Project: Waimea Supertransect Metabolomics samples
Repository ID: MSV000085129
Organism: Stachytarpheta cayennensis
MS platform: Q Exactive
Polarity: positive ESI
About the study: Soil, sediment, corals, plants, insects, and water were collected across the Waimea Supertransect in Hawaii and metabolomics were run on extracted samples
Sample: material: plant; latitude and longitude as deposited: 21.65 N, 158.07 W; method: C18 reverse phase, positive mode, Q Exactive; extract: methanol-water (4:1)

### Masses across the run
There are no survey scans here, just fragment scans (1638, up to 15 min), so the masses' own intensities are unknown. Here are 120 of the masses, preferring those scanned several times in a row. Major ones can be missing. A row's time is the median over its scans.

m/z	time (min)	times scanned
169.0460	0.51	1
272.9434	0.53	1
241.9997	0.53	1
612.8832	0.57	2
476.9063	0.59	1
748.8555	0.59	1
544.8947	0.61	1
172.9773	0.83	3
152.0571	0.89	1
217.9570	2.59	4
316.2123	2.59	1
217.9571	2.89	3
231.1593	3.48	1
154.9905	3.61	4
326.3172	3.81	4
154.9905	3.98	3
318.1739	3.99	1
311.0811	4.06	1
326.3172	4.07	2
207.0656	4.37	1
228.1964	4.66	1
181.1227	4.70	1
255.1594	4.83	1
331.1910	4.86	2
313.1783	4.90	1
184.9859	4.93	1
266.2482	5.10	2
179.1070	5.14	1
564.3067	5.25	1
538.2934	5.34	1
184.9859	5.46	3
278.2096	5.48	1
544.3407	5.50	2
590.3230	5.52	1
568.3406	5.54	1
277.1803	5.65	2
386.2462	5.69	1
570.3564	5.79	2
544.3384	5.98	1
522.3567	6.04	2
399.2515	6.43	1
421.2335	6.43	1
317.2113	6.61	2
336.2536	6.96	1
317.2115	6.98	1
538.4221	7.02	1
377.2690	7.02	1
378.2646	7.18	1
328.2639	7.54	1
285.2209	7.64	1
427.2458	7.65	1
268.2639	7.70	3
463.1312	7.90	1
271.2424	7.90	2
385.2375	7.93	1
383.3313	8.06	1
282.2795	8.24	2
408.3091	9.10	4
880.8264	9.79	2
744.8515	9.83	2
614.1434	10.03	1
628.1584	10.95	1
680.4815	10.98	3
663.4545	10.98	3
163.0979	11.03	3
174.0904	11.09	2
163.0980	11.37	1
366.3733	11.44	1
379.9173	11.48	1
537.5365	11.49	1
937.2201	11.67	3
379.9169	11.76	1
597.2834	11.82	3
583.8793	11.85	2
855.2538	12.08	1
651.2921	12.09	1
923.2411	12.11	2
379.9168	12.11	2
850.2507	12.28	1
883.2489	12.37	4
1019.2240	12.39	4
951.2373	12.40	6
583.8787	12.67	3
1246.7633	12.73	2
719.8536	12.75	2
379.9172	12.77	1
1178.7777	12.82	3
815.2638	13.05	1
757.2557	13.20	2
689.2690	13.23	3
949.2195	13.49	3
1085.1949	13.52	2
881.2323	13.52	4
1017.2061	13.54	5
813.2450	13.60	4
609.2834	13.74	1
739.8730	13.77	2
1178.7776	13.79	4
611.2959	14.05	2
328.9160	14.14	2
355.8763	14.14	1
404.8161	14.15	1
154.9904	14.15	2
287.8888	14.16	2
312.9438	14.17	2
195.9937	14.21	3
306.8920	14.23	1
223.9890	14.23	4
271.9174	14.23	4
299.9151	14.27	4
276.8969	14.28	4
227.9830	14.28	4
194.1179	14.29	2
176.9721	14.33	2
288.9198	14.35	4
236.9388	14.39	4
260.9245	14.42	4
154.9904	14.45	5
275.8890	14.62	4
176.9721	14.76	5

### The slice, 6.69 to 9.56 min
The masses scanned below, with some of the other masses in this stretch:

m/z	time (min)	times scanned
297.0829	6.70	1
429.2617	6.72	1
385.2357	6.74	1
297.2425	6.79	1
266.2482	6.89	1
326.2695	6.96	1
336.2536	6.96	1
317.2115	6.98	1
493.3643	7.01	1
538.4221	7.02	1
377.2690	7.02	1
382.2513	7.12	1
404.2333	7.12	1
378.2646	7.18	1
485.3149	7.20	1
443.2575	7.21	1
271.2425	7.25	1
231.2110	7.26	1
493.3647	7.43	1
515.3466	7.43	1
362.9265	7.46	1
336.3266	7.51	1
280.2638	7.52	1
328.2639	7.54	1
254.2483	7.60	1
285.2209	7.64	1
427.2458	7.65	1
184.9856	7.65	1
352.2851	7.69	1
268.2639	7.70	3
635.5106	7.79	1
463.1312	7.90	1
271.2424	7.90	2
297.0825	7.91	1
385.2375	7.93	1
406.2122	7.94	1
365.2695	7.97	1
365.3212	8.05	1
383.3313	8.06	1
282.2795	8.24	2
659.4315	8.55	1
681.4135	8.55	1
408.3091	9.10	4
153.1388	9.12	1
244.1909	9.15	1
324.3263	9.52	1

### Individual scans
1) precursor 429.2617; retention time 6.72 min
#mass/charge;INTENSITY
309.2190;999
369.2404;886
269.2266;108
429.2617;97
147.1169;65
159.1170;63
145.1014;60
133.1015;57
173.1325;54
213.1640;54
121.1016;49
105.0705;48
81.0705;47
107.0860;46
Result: Likely formula C24H38O5 ([M+Na]+, ion C24H38NaO5+).
Assigned peaks: 81.0705 = C6H9+; 105.0705 = C8H9+; 107.0860 = C8H11+; 121.1016 = C9H13+; 133.1015 = C10H13+; 145.1014 = C11H13+; 147.1169 = C11H15+; 159.1170 = C12H15+; 173.1325 = C13H17+; 213.1640 = C16H21+; 269.2266 = C20H29+ (C4H9NaO5 lost); 309.2190 = C20H30NaO+ (C4H8O4 lost); 369.2404 = C22H34NaO3+ (C2H4O2 lost); 429.2617 = precursor

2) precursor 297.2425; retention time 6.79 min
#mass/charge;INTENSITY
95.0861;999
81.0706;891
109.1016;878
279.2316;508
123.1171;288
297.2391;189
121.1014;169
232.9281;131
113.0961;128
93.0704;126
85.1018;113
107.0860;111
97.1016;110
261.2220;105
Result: Ion formula C18H33O3+; adduct and structure open.
Assigned peaks: 81.0706 = C6H9+; 85.1018 = C6H13+; 93.0704 = C7H9+; 95.0861 = C7H11+; 97.1016 = C7H13+; 107.0860 = C8H11+ (C10H22O3 lost); 109.1016 = C8H13+ (C10H20O3 lost); 113.0961 = C7H13O+ (C11H20O2 lost); 121.1014 = C9H13+ (C9H20O3 lost); 123.1171 = C9H15+ (C9H18O3 lost); 261.2220 = C18H29O+ (2 H2O lost)

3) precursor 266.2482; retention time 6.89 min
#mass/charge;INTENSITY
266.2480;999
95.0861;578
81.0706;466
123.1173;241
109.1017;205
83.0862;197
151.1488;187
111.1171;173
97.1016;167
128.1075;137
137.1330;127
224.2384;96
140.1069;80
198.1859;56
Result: Ion formula C17H32NO+; adduct and structure open.
Assigned peaks: 81.0706 = C6H9+ (C11H23NO lost); 83.0862 = C6H11+ (C11H21NO lost); 95.0861 = C7H11+ (C10H21NO lost); 97.1016 = C7H13+ (C10H19NO lost); 109.1017 = C8H13+ (C9H19NO lost); 111.1171 = C8H15+ (C9H17NO lost); 123.1173 = C9H15+ (C8H17NO lost); 128.1075 = C7H14NO+ (C10H18 lost); 137.1330 = C10H17+ (C7H15NO lost); 140.1069 = C8H14NO+ (C9H18 lost); 151.1488 = C11H19+ (C6H13NO lost); 198.1859 = C12H24NO+ (C5H8 lost); 224.2384 = C15H30N+ (C2H2O lost); 266.2480 = precursor

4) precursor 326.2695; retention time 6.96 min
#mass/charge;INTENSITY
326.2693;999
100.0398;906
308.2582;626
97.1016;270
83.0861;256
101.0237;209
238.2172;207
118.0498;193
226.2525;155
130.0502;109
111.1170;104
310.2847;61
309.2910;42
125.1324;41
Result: Ion formula C19H36NO3+; adduct and structure open.
Assigned peaks: 83.0861 = C6H11+; 97.1016 = C7H13+; 100.0398 = C4H6NO2+; 101.0237 = C4H5O3+; 111.1170 = C8H15+; 118.0498 = C4H8NO3+; 125.1324 = C9H17+; 130.0502 = C5H8NO3+ (C14H28 lost); 238.2172 = C15H28NO+ (C4H8O2 lost); 326.2693 = precursor

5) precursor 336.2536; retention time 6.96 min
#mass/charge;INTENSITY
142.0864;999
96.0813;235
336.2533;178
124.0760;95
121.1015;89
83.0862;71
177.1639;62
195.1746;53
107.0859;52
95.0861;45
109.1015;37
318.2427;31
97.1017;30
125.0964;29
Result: Ion formula C20H34NO3+; adduct and structure open.
Assigned peaks: 83.0862 = C6H11+; 95.0861 = C7H11+; 96.0813 = C6H10N+; 107.0859 = C8H11+; 121.1015 = C9H13+; 124.0760 = C7H10NO+; 142.0864 = C7H12NO2+ (C13H22O lost); 177.1639 = C13H21+ (C7H13NO3 lost); 195.1746 = C13H23O+ (C7H11NO2 lost); 336.2533 = precursor
Candidates for C20H33NO3 [M+H]+, with the chance of each: 0.08 CC1CCC(C)C(=O)N(C)C=CC=CCC(=O)OC(C(C)(C)C)C1 (in silico); 0.03 CCCCCCCCC=CCCC(=O)NC1=CC(C)(CC)OC1=O (in silico); 0.89 none of these

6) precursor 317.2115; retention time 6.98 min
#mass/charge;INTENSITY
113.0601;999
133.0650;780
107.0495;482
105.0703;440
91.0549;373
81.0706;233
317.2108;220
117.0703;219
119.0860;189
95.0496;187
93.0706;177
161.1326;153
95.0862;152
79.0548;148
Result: Ion formula C20H29O3+; adduct and structure open.
Assigned peaks: 79.0548 = C6H7+; 81.0706 = C6H9+; 91.0549 = C7H7+; 93.0706 = C7H9+; 95.0496 = C6H7O+; 95.0862 = C7H11+; 105.0703 = C8H9+; 107.0495 = C7H7O+; 113.0601 = C6H9O2+; 117.0703 = C9H9+; 119.0860 = C9H11+ (C11H18O3 lost); 133.0650 = C9H9O+ (C11H20O2 lost); 161.1326 = C12H17+ (C8H12O3 lost); 317.2108 = precursor

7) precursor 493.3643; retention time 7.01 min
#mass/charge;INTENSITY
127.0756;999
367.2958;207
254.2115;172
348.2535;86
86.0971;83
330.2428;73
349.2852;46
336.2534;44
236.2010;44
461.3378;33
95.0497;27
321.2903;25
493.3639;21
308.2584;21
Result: Likely formula C28H48N2O5 ([M+H]+, ion C28H49N2O5+). Likely class: Carboxylic acids and derivatives.
Assigned peaks: 86.0971 = C5H12N+; 127.0756 = C7H11O2+; 236.2010 = C15H26NO+; 254.2115 = C15H28NO2+; 330.2428 = C21H32NO2+ (C7H17NO3 lost); 336.2534 = C20H34NO3+ (C8H15NO2 lost); 348.2535 = C21H34NO3+ (C7H15NO2 lost); 349.2852 = C21H37N2O2+ (C7H12O3 lost); 367.2958 = C21H39N2O3+ (C7H10O2 lost); 493.3639 = precursor

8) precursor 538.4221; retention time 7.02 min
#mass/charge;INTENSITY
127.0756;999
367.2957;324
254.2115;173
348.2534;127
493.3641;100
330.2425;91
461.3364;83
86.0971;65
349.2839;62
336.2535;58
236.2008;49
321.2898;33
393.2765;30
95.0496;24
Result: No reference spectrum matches. Candidate ion formulas, none certain: C30H56N3O5+ 0.41.

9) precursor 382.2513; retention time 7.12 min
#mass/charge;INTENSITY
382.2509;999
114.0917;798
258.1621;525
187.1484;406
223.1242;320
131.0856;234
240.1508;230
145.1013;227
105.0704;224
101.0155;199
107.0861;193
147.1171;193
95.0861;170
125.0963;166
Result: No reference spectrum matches. Formula: undetermined.

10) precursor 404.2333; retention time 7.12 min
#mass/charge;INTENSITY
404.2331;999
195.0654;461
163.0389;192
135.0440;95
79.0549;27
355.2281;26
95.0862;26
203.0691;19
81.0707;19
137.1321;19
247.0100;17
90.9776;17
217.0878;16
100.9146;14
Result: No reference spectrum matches. Formula: undetermined.

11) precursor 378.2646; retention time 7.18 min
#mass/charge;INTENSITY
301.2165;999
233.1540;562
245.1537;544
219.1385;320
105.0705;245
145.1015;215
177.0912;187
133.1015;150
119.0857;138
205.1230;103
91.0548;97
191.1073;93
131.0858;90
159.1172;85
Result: Ion formula C22H36NO4+; adduct and structure open.
Assigned peaks: 91.0548 = C7H7+; 105.0705 = C8H9+; 119.0857 = C9H11+; 131.0858 = C10H11+; 133.1015 = C10H13+; 145.1015 = C11H13+; 159.1172 = C12H15+; 177.0912 = C11H13O2+; 191.1073 = C12H15O2+ (C10H21NO2 lost); 205.1230 = C13H17O2+ (C9H19NO2 lost); 219.1385 = C14H19O2+ (C8H17NO2 lost); 233.1540 = C15H21O2+ (C7H15NO2 lost); 245.1537 = C16H21O2+ (C6H15NO2 lost); 301.2165 = C20H29O2+ (C2H7NO2 lost)

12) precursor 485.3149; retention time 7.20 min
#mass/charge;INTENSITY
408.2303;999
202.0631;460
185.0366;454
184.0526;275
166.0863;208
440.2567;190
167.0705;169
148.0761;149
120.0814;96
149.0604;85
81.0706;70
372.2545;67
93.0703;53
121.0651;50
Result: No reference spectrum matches. Formula: undetermined. Precursor loses C2H7N to 440.2567.

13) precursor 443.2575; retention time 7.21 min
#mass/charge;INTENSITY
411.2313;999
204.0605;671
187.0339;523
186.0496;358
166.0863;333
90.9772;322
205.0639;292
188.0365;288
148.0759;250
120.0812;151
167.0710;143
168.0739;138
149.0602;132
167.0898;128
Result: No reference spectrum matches. Formula: undetermined. Precursor loses CH4O to 411.2313.

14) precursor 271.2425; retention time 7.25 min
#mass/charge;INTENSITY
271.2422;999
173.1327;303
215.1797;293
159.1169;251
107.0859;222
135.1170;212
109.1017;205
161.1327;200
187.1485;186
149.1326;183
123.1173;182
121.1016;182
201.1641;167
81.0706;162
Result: Ion formula C20H31+; adduct and structure open.
Assigned peaks: 81.0706 = C6H9+ (C14H22 lost); 107.0859 = C8H11+ (C12H20 lost); 109.1017 = C8H13+ (C12H18 lost); 121.1016 = C9H13+ (C11H18 lost); 123.1173 = C9H15+ (C11H16 lost); 135.1170 = C10H15+ (C10H16 lost); 149.1326 = C11H17+ (C9H14 lost); 159.1169 = C12H15+ (C8H16 lost); 161.1327 = C12H17+ (C8H14 lost); 173.1327 = C13H17+ (C7H14 lost); 187.1485 = C14H19+ (C6H12 lost); 201.1641 = C15H21+ (C5H10 lost); 215.1797 = C16H23+ (C4H8 lost); 271.2422 = precursor

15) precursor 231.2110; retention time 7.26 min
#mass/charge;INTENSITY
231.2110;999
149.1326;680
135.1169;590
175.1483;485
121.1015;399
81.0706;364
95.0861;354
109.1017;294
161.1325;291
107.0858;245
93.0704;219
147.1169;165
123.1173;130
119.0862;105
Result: Ion formula C17H27+; adduct and structure open.
Assigned peaks: 81.0706 = C6H9+ (C11H18 lost); 93.0704 = C7H9+ (C10H18 lost); 95.0861 = C7H11+ (C10H16 lost); 107.0858 = C8H11+ (C9H16 lost); 109.1017 = C8H13+ (C9H14 lost); 119.0862 = C9H11+ (C8H16 lost); 121.1015 = C9H13+ (C8H14 lost); 123.1173 = C9H15+ (C8H12 lost); 135.1169 = C10H15+ (C7H12 lost); 147.1169 = C11H15+ (C6H12 lost); 149.1326 = C11H17+ (C6H10 lost); 161.1325 = C12H17+ (C5H10 lost); 175.1483 = C13H19+ (C4H8 lost); 231.2110 = precursor
Candidates for C17H28O [M+H-H2O]+, with the chance of each: 0.05 OC1(C2CCC3CCCCC3C2)C2CCCCC21; 0.05 8-(cyclohepten-1-yl)spiro[4.5]decan-8-ol, OC1(C2=CCCCCC2)CCC2(CCCC2)CC1; 0.04 di(cycloocten-1-yl)methanol, OC(C1=CCCCCCC1)C1=CCCCCCC1; 0.86 none of these

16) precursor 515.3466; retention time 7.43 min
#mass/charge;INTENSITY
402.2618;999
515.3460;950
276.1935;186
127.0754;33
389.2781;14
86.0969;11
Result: Ion formula C28H48N2NaO5+; adduct and structure open. Likely class: Carboxylic acids and derivatives. Another ion of the same compound would help confirm this.
Assigned peaks: 276.1935 = C15H27NNaO2+; 402.2618 = C22H37NNaO4+ (C6H11NO lost); 515.3460 = precursor

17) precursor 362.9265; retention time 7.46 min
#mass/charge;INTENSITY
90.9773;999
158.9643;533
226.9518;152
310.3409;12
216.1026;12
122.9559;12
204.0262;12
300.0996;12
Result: Likely salt cluster ion.

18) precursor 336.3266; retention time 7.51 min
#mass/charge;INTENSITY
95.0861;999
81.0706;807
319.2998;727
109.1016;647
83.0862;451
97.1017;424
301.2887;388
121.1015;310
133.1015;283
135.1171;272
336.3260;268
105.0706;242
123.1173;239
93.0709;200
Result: Likely formula C22H41NO ([M+H]+, ion C22H42NO+).
Assigned peaks: 81.0706 = C6H9+; 83.0862 = C6H11+; 93.0709 = C7H9+; 95.0861 = C7H11+; 97.1017 = C7H13+; 105.0706 = C8H9+; 109.1016 = C8H13+; 121.1015 = C9H13+; 123.1173 = C9H15+; 133.1015 = C10H13+; 135.1171 = C10H15+; 319.2998 = C22H39O+ (NH3 lost); 336.3260 = precursor

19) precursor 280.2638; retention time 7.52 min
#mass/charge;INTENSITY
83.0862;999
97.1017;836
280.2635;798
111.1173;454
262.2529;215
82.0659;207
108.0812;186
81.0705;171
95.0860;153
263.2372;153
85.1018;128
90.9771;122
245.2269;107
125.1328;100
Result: Ion formula C18H34NO+; adduct and structure open.
Assigned peaks: 81.0705 = C6H9+ (C12H25NO lost); 82.0659 = C5H8N+ (C13H26O lost); 83.0862 = C6H11+ (C12H23NO lost); 85.1018 = C6H13+ (C12H21NO lost); 95.0860 = C7H11+ (C11H23NO lost); 97.1017 = C7H13+ (C11H21NO lost); 108.0812 = C7H10N+ (C11H24O lost); 111.1173 = C8H15+ (C10H19NO lost); 125.1328 = C9H17+ (C9H17NO lost); 245.2269 = C18H29+ (H2O + NH3 lost); 262.2529 = C18H32N+ (H2O lost); 263.2372 = C18H31O+ (NH3 lost); 280.2635 = precursor

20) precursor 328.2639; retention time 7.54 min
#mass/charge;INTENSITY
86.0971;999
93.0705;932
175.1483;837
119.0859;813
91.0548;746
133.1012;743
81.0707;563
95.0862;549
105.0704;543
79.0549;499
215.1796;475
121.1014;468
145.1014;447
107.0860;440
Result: Tentative composition C22H34NO+.
Assigned peaks: 79.0549 = C6H7+; 81.0707 = C6H9+; 86.0971 = C5H12N+; 91.0548 = C7H7+; 93.0705 = C7H9+; 95.0862 = C7H11+; 105.0704 = C8H9+; 107.0860 = C8H11+; 119.0859 = C9H11+; 121.1014 = C9H13+; 133.1012 = C10H13+ (C12H21NO lost); 145.1014 = C11H13+ (C11H21NO lost); 175.1483 = C13H19+ (C9H15NO lost); 215.1796 = C16H23+ (C6H11NO lost)

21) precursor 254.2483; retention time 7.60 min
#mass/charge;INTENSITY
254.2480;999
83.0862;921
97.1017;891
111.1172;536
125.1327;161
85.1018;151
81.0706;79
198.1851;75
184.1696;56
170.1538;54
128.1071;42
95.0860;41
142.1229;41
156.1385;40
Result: Ion formula C16H32NO+; adduct and structure open.
Assigned peaks: 81.0706 = C6H9+ (C10H23NO lost); 83.0862 = C6H11+ (C10H21NO lost); 85.1018 = C6H13+ (C10H19NO lost); 95.0860 = C7H11+ (C9H21NO lost); 97.1017 = C7H13+ (C9H19NO lost); 111.1172 = C8H15+ (C8H17NO lost); 125.1327 = C9H17+ (C7H15NO lost); 128.1071 = C7H14NO+ (C9H18 lost); 142.1229 = C8H16NO+ (C8H16 lost); 156.1385 = C9H18NO+ (C7H14 lost); 170.1538 = C10H20NO+ (C6H12 lost); 184.1696 = C11H22NO+ (C5H10 lost); 198.1851 = C12H24NO+ (C4H8 lost); 254.2480 = precursor

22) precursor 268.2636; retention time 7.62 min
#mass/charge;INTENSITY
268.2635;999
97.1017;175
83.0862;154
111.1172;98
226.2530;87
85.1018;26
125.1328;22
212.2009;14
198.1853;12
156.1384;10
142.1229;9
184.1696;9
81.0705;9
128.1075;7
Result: Likely formula C17H33NO ([M+H]+, ion C17H34NO+).
Assigned peaks: 81.0705 = C6H9+ (C11H25NO lost); 83.0862 = C6H11+ (C11H23NO lost); 85.1018 = C6H13+ (C11H21NO lost); 97.1017 = C7H13+ (C10H21NO lost); 111.1172 = C8H15+ (C9H19NO lost); 125.1328 = C9H17+ (C8H17NO lost); 128.1075 = C7H14NO+ (C10H20 lost); 142.1229 = C8H16NO+ (C9H18 lost); 156.1384 = C9H18NO+ (C8H16 lost); 184.1696 = C11H22NO+ (C6H12 lost); 198.1853 = C12H24NO+ (C5H10 lost); 212.2009 = C13H26NO+ (C4H8 lost); 226.2530 = C15H32N+ (C2H2O lost); 268.2635 = precursor

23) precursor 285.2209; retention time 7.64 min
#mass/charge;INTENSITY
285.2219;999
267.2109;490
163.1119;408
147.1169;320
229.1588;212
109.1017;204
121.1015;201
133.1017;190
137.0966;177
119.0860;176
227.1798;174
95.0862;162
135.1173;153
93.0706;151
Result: Ion formula C20H29O+; adduct and structure open.
Assigned peaks: 93.0706 = C7H9+ (C13H20O lost); 95.0862 = C7H11+ (C13H18O lost); 109.1017 = C8H13+ (C12H16O lost); 119.0860 = C9H11+ (C11H18O lost); 121.1015 = C9H13+ (C11H16O lost); 133.1017 = C10H13+ (C10H16O lost); 135.1173 = C10H15+ (C10H14O lost); 137.0966 = C9H13O+ (C11H16 lost); 147.1169 = C11H15+ (C9H14O lost); 163.1119 = C11H15O+ (C9H14 lost); 227.1798 = C17H23+ (C3H6O lost); 229.1588 = C16H21O+ (C4H8 lost); 267.2109 = C20H27+ (H2O lost); 285.2219 = precursor

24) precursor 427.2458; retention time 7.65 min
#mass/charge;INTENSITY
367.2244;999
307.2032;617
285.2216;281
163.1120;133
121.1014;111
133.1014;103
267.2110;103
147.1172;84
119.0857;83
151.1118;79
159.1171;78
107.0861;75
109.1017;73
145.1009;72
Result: Likely formula C24H36O5 ([M+Na]+, ion C24H36NaO5+). Likely class: Prenol lipids.
Assigned peaks: 107.0861 = C8H11+; 109.1017 = C8H13+; 119.0857 = C9H11+; 121.1014 = C9H13+; 133.1014 = C10H13+; 145.1009 = C11H13+; 147.1172 = C11H15+; 151.1118 = C10H15O+; 159.1171 = C12H15+; 163.1120 = C11H15O+; 267.2110 = C20H27+ (C4H9NaO5 lost); 285.2216 = C20H29O+ (C4H7NaO4 lost); 307.2032 = C20H28NaO+ (C4H8O4 lost); 367.2244 = C22H32NaO3+ (C2H4O2 lost)

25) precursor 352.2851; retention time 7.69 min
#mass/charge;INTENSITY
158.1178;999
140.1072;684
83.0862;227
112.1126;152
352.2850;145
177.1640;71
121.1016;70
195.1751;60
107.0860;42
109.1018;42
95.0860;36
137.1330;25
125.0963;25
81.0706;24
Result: Ion formula C21H38NO3+; adduct and structure open. Likely class: Carboxylic acids and derivatives.
Assigned peaks: 83.0862 = C6H11+; 107.0860 = C8H11+; 109.1018 = C8H13+; 112.1126 = C7H14N+; 121.1016 = C9H13+; 140.1072 = C8H14NO+; 158.1178 = C8H16NO2+ (C13H22O lost); 177.1640 = C13H21+ (C8H17NO3 lost); 195.1751 = C13H23O+ (C8H15NO2 lost); 352.2850 = precursor

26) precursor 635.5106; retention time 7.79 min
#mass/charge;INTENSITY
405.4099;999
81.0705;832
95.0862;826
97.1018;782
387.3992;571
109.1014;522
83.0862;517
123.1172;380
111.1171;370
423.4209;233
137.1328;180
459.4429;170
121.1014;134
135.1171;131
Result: Tentative composition C35H71O9+.
Assigned peaks: 81.0705 = C6H9+; 83.0862 = C6H11+; 95.0862 = C7H11+; 97.1018 = C7H13+; 109.1014 = C8H13+; 111.1171 = C8H15+; 121.1014 = C9H13+; 123.1172 = C9H15+; 135.1171 = C10H15+; 137.1328 = C10H17+; 423.4209 = C28H55O2+; 459.4429 = C28H59O4+ (C7H12O5 lost)

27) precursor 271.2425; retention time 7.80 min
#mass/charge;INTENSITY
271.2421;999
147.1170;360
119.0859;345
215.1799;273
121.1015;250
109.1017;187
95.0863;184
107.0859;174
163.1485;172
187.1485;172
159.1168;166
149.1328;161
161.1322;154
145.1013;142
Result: Ion formula C20H31+; adduct and structure open.
Assigned peaks: 95.0863 = C7H11+ (C13H20 lost); 107.0859 = C8H11+ (C12H20 lost); 109.1017 = C8H13+ (C12H18 lost); 119.0859 = C9H11+ (C11H20 lost); 121.1015 = C9H13+ (C11H18 lost); 145.1013 = C11H13+ (C9H18 lost); 147.1170 = C11H15+ (C9H16 lost); 149.1328 = C11H17+ (C9H14 lost); 159.1168 = C12H15+ (C8H16 lost); 161.1322 = C12H17+ (C8H14 lost); 163.1485 = C12H19+ (C8H12 lost); 187.1485 = C14H19+ (C6H12 lost); 215.1799 = C16H23+ (C4H8 lost); 271.2421 = precursor

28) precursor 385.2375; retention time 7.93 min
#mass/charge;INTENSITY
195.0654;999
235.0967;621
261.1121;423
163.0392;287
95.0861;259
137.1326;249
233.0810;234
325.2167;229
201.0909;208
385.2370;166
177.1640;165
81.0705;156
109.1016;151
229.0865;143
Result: Tentative composition C24H33O4+.
Assigned peaks: 81.0705 = C6H9+; 95.0861 = C7H11+; 109.1016 = C8H13+; 137.1326 = C10H17+; 163.0392 = C9H7O3+; 177.1640 = C13H21+; 195.0654 = C10H11O4+ (C14H22 lost); 201.0909 = C13H13O2+ (C11H20O2 lost); 229.0865 = C14H13O3+ (C10H20O lost); 233.0810 = C13H13O4+ (C11H20 lost); 235.0967 = C13H15O4+ (C11H18 lost); 261.1121 = C15H17O4+ (C9H16 lost); 325.2167 = C22H29O2+ (C2H4O2 lost); 385.2370 = precursor
Candidates, with the chance of each: 0.11 CC(=O)Oc1cc(C)c(O)c2c1C=CC(C)(CCC=C(C)CCC=C(C)C)O2 as [M+H]+; 0.09 COc1cc(OC(C)=O)cc2c1OC(C)(CCC1=C(C)CCCC1(C)C)C=C2 as [M+H]+; 0.05 COC(=O)c1c(C)cc2c(c1O)C=CC(C)(CCC=C(C)CCC=C(C)C)O2 as [M+H]+ (in silico); 0.04 Polyfibrospongol b, C=C1CCCC2C1(C)CCC(C)C2(CO)Cc1cc(C(=O)OC)cc(OC)c1O as [M+H-H2O]+; 0.71 none of these

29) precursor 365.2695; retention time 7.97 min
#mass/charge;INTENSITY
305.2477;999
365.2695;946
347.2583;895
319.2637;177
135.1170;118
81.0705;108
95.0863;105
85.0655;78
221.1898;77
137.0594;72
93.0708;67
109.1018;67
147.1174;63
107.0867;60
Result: Ion formula C22H37O4+; adduct and structure open.
Assigned peaks: 81.0705 = C6H9+; 85.0655 = C5H9O+; 93.0708 = C7H9+; 95.0863 = C7H11+; 107.0867 = C8H11+; 109.1018 = C8H13+; 135.1170 = C10H15+; 137.0594 = C8H9O2+; 147.1174 = C11H15+; 305.2477 = C20H33O2+ (C2H4O2 lost); 319.2637 = C21H35O2+ (CH2O2 lost); 347.2583 = C22H35O3+ (H2O lost); 365.2695 = precursor

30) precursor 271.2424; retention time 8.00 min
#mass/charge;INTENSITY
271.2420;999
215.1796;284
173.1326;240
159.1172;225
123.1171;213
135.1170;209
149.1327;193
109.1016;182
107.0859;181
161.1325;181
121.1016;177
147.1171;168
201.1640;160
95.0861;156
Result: Ion formula C20H31+; adduct and structure open.
Assigned peaks: 95.0861 = C7H11+ (C13H20 lost); 107.0859 = C8H11+ (C12H20 lost); 109.1016 = C8H13+ (C12H18 lost); 121.1016 = C9H13+ (C11H18 lost); 123.1171 = C9H15+ (C11H16 lost); 135.1170 = C10H15+ (C10H16 lost); 147.1171 = C11H15+ (C9H16 lost); 149.1327 = C11H17+ (C9H14 lost); 159.1172 = C12H15+ (C8H16 lost); 161.1325 = C12H17+ (C8H14 lost); 173.1326 = C13H17+ (C7H14 lost); 201.1640 = C15H21+ (C5H10 lost); 215.1796 = C16H23+ (C4H8 lost); 271.2420 = precursor

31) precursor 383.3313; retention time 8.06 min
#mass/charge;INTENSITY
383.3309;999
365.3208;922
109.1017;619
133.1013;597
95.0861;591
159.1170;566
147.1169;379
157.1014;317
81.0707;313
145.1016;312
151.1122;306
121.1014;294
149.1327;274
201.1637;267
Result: Ion formula C27H43O+; adduct and structure open. Likely class: Steroids and steroid derivatives.
Assigned peaks: 81.0707 = C6H9+; 95.0861 = C7H11+; 109.1017 = C8H13+; 121.1014 = C9H13+; 133.1013 = C10H13+; 145.1016 = C11H13+; 147.1169 = C11H15+; 149.1327 = C11H17+; 151.1122 = C10H15O+; 157.1014 = C12H13+; 159.1170 = C12H15+; 201.1637 = C15H21+ (C12H22O lost); 365.3208 = C27H41+ (H2O lost); 383.3309 = precursor

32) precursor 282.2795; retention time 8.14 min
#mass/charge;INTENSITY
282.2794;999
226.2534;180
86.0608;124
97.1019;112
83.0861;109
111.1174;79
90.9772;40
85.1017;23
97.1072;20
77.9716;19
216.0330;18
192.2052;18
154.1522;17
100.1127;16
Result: Ion formula C18H36NO+; adduct and structure open.
Assigned peaks: 83.0861 = C6H11+ (C12H25NO lost); 85.1017 = C6H13+ (C12H23NO lost); 86.0608 = C4H8NO+ (C14H28 lost); 97.1019 = C7H13+ (C11H23NO lost); 100.1127 = C6H14N+ (C12H22O lost); 111.1174 = C8H15+ (C10H21NO lost); 226.2534 = C15H32N+ (C3H4O lost); 282.2794 = precursor

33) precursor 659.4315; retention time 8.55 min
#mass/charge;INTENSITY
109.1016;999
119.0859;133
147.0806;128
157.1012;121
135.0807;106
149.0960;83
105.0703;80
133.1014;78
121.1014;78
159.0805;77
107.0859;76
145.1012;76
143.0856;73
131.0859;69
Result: [M+H]+, C42H58O6, CC(=O)OC1CC(C)(C)C(=C=CC(C)=CC=CC(C)=CC=CC=C(C)C=CC=C(C)C(=O)CC23OC2(C)CC(O)CC3(C)C)C(C)(O)C1, Fucoxanthin [level 2].
Assigned peaks: 105.0703 = C8H9+; 107.0859 = C8H11+; 109.1016 = C8H13+; 119.0859 = C9H11+; 121.1014 = C9H13+; 131.0859 = C10H11+; 133.1014 = C10H13+; 135.0807 = C9H11O+; 143.0856 = C11H11+; 145.1012 = C11H13+; 147.0806 = C10H11O+; 149.0960 = C10H13O+; 157.1012 = C12H13+; 159.0805 = C11H11O+

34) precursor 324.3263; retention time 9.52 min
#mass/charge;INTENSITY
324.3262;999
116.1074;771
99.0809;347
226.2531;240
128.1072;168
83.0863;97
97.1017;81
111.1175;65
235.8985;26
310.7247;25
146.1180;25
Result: Likely formula C21H41NO ([M+H]+, ion C21H42NO+). Likely class: Fatty Acyls.
Assigned peaks: 83.0863 = C6H11+; 97.1017 = C7H13+; 99.0809 = C6H11O+; 111.1175 = C8H15+; 116.1074 = C6H14NO+; 128.1072 = C7H14NO+ (C14H28 lost); 226.2531 = C15H32N+ (C6H10O lost); 324.3262 = precursor
Candidates for C21H41NO [M+H]+, with the chance of each: 0.06 4-methyl-N-pentadec-14-enylpentanamide, C=CCCCCCCCCCCCCCNC(=O)CCC(C)C; 0.05 CCCCCCCCCCCCC=CCNC(=O)CCCCC (in silico); 0.89 none of these

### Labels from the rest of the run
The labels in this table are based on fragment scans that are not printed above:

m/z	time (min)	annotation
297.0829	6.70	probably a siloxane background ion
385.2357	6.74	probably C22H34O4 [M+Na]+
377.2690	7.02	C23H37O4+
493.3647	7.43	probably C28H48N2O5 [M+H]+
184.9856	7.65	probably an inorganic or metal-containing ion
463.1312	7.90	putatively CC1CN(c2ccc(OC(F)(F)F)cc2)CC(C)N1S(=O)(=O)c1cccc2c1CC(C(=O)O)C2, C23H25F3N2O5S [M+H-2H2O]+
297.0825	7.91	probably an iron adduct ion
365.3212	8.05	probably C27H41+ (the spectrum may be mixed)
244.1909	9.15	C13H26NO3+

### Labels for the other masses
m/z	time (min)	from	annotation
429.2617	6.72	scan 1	probably C24H38O5 [M+Na]+
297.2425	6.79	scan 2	C18H33O3+
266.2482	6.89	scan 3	C17H32NO+
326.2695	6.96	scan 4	C19H36NO3+
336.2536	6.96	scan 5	C20H34NO3+
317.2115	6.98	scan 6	C20H29O3+
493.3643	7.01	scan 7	probably C28H48N2O5 [M+H]+
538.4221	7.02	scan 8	unassigned
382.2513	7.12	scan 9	unassigned
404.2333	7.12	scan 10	unassigned
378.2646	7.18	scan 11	C22H36NO4+
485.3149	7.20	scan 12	unassigned
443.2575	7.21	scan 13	unassigned
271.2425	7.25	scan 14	C20H31+
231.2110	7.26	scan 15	C17H27+
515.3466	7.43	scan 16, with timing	probably [M+Na]+ of the molecule that gives 493.3647 (C28H48N2O5)
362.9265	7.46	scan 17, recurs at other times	probably a salt cluster ion (perhaps background, or a peak's tail)
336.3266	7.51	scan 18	probably C22H41NO [M+H]+
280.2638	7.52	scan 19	C18H34NO+
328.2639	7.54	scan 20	tentatively C22H34NO+
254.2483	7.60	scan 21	C16H32NO+
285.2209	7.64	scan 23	C20H29O+
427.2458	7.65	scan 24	probably C24H36O5 [M+Na]+
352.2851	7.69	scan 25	C21H38NO3+
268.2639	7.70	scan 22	probably C17H33NO [M+H]+
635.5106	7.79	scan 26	tentatively C35H71O9+
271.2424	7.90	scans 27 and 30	C20H31+
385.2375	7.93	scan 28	tentatively C24H33O4+
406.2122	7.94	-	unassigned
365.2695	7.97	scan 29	C22H37O4+
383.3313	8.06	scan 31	C27H43O+
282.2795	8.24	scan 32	C18H36NO+
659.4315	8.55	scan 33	putatively Fucoxanthin, C42H58O6 [M+H]+
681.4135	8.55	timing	probably [M+Na]+ of the molecule that gives 659.4315 (putatively Fucoxanthin)
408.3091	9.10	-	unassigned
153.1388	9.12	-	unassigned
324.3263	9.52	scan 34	probably C21H41NO [M+H]+

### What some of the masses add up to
- At 7.43 min, 2 masses probably come from one molecule, C28H48N2O5: 493.3647 [M+H]+ and 515.3466 [M+Na]+.
- At 8.55 min, 2 masses probably come from one molecule, putatively Fucoxanthin (C42H58O6): 659.4315 [M+H]+ and 681.4135 [M+Na]+.